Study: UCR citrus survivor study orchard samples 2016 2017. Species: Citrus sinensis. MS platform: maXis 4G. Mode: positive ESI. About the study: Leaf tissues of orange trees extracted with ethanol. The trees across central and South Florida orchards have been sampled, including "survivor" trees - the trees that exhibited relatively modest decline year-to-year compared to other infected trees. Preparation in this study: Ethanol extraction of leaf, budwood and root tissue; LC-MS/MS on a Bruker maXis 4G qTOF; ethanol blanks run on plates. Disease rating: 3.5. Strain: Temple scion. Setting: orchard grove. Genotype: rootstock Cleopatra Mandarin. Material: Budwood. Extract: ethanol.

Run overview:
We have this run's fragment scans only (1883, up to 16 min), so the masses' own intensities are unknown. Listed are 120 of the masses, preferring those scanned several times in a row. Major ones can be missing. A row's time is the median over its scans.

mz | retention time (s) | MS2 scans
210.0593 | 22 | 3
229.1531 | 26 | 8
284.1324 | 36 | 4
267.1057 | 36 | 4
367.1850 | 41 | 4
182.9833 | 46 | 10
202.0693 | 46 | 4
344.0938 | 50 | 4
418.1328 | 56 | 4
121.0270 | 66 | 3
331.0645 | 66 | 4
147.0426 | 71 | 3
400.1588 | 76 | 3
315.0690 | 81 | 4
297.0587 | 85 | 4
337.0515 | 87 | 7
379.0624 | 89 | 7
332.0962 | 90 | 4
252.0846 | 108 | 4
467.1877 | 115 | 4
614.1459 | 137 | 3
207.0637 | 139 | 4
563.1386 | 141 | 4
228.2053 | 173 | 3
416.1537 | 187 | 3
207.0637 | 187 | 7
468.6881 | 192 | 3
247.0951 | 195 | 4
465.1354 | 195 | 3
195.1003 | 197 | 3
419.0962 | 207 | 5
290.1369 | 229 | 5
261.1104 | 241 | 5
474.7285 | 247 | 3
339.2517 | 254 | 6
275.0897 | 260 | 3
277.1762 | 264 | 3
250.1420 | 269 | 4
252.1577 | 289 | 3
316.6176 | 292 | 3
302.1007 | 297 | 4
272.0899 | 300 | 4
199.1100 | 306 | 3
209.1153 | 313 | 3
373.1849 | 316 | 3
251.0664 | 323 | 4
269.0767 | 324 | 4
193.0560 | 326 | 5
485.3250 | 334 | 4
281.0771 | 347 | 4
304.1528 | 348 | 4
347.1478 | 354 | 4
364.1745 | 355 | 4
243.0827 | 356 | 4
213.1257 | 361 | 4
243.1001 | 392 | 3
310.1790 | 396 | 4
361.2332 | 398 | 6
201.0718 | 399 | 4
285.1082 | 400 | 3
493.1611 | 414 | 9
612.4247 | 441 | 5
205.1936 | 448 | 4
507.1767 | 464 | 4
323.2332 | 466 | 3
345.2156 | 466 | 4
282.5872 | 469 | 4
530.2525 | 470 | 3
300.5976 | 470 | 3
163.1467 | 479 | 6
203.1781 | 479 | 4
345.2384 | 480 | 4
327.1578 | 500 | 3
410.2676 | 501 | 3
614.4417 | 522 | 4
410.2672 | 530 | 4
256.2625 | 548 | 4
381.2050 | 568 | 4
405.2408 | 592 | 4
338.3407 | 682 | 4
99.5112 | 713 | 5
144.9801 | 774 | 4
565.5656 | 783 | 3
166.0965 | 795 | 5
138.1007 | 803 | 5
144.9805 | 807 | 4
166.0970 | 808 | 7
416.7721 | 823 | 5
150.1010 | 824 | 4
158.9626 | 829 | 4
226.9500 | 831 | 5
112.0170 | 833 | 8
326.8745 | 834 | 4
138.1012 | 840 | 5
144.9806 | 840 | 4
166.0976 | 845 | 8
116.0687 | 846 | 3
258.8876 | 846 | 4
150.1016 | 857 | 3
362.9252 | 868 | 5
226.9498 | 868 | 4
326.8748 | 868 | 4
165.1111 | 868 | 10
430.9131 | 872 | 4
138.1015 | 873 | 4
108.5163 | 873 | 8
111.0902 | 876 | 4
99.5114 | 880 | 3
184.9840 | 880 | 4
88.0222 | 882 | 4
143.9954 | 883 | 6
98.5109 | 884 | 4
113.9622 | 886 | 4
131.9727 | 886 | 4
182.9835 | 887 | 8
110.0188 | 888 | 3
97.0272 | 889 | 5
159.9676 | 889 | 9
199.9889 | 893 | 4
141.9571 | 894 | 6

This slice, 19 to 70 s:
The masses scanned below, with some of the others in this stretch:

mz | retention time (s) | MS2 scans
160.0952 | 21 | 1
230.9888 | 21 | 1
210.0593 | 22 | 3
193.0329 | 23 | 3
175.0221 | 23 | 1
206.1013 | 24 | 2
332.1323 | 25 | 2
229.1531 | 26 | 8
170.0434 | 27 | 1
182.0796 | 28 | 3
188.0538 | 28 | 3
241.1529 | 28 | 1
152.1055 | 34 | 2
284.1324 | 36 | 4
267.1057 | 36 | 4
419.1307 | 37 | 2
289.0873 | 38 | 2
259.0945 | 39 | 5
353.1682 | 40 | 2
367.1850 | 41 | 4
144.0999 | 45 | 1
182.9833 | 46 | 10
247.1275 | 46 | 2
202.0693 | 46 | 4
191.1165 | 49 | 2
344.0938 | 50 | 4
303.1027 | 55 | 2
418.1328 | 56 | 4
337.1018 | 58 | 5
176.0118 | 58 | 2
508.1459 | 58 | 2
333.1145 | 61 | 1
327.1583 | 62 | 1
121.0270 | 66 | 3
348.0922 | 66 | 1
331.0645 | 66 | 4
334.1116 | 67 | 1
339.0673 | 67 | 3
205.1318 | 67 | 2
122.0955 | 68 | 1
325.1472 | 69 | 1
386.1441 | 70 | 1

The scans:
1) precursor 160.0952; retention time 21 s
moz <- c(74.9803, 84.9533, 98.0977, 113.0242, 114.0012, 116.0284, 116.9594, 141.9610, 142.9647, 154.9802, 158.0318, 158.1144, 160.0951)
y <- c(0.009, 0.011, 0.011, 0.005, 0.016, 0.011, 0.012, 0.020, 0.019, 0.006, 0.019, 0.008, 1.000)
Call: Best ion formula, uncertain: C7H14NO3+. This scan alone may not settle the call.

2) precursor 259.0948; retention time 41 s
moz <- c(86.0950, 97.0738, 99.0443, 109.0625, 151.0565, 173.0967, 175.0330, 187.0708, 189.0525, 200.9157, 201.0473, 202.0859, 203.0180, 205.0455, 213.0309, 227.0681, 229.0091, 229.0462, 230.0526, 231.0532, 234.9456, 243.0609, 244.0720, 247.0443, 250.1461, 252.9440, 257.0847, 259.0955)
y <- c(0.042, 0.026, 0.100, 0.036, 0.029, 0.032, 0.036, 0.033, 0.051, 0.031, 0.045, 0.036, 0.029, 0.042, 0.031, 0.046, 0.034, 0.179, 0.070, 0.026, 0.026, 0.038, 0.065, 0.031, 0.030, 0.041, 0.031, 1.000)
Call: Mass differences fit CH4O to 227.0681. Small ions: 99.0443 C5H7O2+, 86.0950 C5H12N+. Commonly read as 86.0950 (leucine or isoleucine immonium), though other structures fit. Candidate ion formulas, none certain: C10H16ClN4O2+, score 0.17.

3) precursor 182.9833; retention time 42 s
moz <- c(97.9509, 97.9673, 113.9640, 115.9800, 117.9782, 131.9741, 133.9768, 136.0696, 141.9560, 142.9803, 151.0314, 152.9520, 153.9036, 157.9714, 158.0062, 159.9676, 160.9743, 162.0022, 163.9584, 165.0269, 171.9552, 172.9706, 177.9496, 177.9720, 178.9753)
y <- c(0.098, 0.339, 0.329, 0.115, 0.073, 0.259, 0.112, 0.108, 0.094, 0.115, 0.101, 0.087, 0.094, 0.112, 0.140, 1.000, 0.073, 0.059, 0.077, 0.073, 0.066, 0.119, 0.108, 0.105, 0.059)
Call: Reads as inorganic or metal-containing ion. This scan alone may not settle the call.

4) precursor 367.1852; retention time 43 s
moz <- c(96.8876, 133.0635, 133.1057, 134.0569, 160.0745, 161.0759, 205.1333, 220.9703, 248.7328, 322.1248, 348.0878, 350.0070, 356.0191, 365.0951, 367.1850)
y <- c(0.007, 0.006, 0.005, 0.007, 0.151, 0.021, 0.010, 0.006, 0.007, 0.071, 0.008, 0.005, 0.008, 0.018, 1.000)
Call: Tentatively CN(C)CCc1c[nH]c2ccc(OC3OC(CO)C(O)C(O)C3O)cc12 or a related isomer (C18H26N2O6, [M+H]+).
Assigned peaks:
  m/z 160.0745 C10H10NO+
  m/z 205.1333 C12H17N2O+
  m/z 322.1248 C16H20NO6+ (loss of C2H7N)
  m/z 367.1850 precursor

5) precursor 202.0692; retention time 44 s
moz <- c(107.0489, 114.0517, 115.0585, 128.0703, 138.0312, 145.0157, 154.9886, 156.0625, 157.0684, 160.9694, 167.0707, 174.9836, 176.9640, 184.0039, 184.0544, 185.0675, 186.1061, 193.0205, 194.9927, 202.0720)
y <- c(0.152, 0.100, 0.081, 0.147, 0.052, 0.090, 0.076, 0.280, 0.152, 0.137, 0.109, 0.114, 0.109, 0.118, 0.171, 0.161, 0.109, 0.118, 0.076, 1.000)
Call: Mass differences fit CH2O2 to 156.0625. Small ions: 128.0703 C6H10NO2+.

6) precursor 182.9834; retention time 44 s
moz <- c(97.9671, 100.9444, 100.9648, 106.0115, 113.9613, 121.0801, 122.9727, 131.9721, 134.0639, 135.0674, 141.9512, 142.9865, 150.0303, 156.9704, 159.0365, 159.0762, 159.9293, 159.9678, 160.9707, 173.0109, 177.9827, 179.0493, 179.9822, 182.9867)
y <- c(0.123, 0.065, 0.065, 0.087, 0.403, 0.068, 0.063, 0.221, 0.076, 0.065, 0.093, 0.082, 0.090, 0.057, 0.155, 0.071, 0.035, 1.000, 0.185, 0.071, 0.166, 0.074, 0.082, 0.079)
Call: Reads as inorganic or metal-containing ion. This scan alone may not settle the call.

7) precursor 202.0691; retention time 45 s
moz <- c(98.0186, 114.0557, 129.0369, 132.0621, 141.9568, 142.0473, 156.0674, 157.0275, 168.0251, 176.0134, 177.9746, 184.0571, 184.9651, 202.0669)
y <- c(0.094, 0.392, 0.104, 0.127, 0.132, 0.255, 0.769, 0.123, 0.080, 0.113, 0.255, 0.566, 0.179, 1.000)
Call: Mass differences fit H2O to 184.0571, C2H4O2 to 142.0473.

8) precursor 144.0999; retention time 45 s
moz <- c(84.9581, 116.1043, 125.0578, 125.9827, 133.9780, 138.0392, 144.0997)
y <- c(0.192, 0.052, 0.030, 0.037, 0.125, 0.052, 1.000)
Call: Best ion formula, uncertain: C7H14NO2+.

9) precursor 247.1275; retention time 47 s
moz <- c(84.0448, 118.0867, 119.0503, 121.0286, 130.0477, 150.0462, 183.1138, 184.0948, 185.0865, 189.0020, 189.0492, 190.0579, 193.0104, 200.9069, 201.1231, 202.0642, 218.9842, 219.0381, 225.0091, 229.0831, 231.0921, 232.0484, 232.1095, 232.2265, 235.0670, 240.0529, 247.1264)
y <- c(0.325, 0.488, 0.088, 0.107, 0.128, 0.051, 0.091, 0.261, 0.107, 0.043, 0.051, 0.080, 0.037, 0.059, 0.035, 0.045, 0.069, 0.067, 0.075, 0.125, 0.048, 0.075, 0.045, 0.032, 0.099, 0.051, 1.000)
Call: C10H19N2O5+; most likely C10H18N2O5 as [M+H]+. No structure assigned.

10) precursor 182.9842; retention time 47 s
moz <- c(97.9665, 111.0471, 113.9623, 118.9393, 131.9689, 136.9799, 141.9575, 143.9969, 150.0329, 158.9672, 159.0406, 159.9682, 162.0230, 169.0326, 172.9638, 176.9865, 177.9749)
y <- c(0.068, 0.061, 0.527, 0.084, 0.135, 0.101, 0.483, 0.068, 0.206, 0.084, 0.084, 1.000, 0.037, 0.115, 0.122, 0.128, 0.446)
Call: Reads as inorganic or metal-containing ion.

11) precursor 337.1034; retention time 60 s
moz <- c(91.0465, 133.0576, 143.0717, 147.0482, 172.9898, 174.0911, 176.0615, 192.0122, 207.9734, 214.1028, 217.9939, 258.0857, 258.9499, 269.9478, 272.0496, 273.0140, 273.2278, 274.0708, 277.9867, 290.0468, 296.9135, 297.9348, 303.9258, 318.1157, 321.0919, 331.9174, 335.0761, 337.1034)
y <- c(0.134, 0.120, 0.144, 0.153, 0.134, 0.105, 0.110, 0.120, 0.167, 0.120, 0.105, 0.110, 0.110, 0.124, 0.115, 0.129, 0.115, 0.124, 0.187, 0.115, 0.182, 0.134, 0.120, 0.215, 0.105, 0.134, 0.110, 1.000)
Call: Best ion formula, uncertain: C18H18NaO5+. This scan alone may not settle the call. Some main peaks are unassigned, so the spectrum may be mixed.

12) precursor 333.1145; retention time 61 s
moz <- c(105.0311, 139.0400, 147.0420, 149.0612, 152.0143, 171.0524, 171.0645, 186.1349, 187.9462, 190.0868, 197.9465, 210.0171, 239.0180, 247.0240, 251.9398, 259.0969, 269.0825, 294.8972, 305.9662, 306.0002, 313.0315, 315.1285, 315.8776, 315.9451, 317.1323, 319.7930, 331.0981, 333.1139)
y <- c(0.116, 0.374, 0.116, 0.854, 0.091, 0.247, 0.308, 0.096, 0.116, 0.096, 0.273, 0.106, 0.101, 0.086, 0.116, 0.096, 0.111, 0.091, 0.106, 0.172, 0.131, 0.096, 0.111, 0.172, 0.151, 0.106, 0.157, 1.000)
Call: Candidate ion formulas, none certain: C18H21O4S+, score 0.10.

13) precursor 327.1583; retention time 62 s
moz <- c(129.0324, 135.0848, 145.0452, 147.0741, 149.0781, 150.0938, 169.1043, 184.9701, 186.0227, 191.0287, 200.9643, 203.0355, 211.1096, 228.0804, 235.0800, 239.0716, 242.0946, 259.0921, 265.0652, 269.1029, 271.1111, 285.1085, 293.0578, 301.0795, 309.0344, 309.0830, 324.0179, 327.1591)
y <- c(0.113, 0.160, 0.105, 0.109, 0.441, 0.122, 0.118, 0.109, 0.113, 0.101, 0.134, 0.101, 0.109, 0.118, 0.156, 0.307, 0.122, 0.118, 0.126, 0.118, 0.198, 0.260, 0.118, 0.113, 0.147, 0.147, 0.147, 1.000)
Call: Best ion formula, uncertain: C20H23O4+.

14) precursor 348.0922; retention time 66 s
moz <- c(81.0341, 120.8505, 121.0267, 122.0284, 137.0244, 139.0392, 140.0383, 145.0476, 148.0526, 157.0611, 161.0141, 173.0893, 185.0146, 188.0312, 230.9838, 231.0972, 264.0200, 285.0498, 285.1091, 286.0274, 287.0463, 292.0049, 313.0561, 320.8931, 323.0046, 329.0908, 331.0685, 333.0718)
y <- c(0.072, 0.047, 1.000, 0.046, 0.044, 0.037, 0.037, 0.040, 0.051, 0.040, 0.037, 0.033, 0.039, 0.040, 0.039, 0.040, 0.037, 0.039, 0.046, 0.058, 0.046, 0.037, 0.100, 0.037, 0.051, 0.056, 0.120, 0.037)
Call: Small ions: 81.0341 C5H5O+.

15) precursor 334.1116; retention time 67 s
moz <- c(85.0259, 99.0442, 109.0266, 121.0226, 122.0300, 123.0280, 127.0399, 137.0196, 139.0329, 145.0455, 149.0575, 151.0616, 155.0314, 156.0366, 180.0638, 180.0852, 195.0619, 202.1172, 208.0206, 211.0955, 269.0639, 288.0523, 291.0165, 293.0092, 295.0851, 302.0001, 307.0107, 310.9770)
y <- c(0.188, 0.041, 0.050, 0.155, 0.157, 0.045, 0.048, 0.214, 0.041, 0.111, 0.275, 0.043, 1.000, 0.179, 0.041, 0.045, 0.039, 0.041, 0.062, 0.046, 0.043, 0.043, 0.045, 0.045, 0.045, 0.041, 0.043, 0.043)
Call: The ion is C13H20NO9+. This scan alone may not settle the call.
Assigned peaks:
  m/z 99.0442 C5H7O2+
  m/z 109.0266 C6H5O2+
  m/z 149.0575 C9H9O2+
  m/z 155.0314 C7H7O4+
  m/z 180.0638 C9H10NO3+
  m/z 180.0852 C6H14NO5+
  m/z 211.0955 C11H15O4+
  m/z 269.0639 C12H13O7+

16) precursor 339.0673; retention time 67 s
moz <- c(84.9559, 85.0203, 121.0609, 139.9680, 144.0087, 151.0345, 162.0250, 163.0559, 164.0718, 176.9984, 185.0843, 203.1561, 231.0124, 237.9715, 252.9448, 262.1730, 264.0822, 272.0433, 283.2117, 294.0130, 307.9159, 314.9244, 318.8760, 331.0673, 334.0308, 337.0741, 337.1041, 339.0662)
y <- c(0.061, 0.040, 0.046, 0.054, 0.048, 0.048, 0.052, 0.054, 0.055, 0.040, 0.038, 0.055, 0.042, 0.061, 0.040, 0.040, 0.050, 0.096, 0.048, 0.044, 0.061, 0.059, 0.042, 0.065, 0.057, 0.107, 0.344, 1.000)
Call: Best ion formula, uncertain: C13H16NaO9+. This ion alone may not settle the call.

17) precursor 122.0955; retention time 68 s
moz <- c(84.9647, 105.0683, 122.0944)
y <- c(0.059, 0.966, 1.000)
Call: The ion is C8H12N+. This scan alone may not settle the call.
Assigned peaks:
  m/z 105.0683 C8H9+ (loss of NH3)
  m/z 122.0944 precursor

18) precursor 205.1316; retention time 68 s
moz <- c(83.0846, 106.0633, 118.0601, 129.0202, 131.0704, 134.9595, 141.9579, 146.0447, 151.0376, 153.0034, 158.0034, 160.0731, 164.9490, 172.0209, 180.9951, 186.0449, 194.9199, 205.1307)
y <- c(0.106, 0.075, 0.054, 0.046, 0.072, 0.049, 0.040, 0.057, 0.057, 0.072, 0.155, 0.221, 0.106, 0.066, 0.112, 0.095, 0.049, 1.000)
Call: Best ion formula, uncertain: C12H17N2O+. This scan alone may not settle the call.

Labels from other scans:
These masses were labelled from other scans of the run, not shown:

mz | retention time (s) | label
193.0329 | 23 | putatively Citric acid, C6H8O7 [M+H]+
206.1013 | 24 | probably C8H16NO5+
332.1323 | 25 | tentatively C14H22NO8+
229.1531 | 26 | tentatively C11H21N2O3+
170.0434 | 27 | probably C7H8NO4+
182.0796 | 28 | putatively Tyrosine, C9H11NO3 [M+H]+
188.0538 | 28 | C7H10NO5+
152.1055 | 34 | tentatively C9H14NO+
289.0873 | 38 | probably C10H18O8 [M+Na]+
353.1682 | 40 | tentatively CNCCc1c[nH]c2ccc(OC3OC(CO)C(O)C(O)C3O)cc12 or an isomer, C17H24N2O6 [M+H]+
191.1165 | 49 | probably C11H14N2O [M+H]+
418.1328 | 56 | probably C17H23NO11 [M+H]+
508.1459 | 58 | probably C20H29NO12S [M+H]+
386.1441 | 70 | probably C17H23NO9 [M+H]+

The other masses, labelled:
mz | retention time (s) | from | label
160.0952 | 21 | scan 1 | tentatively C7H14NO3+
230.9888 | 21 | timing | probably [M+K]+ of the molecule that gives 193.0329 (putatively Citric acid)
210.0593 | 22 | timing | probably [M+NH4]+ of the molecule that gives 193.0329 (putatively Citric acid)
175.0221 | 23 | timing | probably [M+H-H2O]+ of the molecule that gives 193.0329 (putatively Citric acid)
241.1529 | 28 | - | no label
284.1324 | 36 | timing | probably [M+NH4]+ of the molecule that gives 289.0873 (C10H18O8)
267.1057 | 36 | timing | probably [M+H]+ of the molecule that gives 289.0873 (C10H18O8)
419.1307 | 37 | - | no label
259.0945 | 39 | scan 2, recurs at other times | no label (perhaps background, or a peak's tail)
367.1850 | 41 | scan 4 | tentatively CN(C)CCc1c[nH]c2ccc(OC3OC(CO)C(O)C(O)C3O)cc12 or an isomer, C18H26N2O6 [M+H]+
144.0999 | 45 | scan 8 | tentatively C7H14NO2+
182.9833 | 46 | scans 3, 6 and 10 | probably an inorganic or metal-containing ion
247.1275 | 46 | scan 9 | probably C10H18N2O5 [M+H]+
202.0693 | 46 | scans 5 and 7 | no label
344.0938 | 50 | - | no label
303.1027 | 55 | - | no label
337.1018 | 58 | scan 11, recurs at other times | tentatively C18H18NaO5+ (the spectrum may be mixed) (perhaps background, or a peak's tail)
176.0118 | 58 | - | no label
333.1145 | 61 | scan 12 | no label
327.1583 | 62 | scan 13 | tentatively C20H23O4+
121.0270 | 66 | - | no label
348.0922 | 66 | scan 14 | no label
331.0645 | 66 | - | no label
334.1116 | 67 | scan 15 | probably C13H20NO9+
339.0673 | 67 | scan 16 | tentatively C13H16NaO9+
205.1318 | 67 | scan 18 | tentatively C12H17N2O+
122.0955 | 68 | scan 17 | probably C8H12N+
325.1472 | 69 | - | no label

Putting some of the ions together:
- At 23 s, 4 masses probably come from one molecule, putatively Citric acid (C6H8O7): 193.0329 [M+H]+, 210.0593 [M+NH4]+, 230.9888 [M+K]+ and 175.0221 [M+H-H2O]+.
- At 38 s, 3 masses probably come from one molecule, C10H18O8: 289.0873 [M+Na]+, 267.1057 [M+H]+ and 284.1324 [M+NH4]+.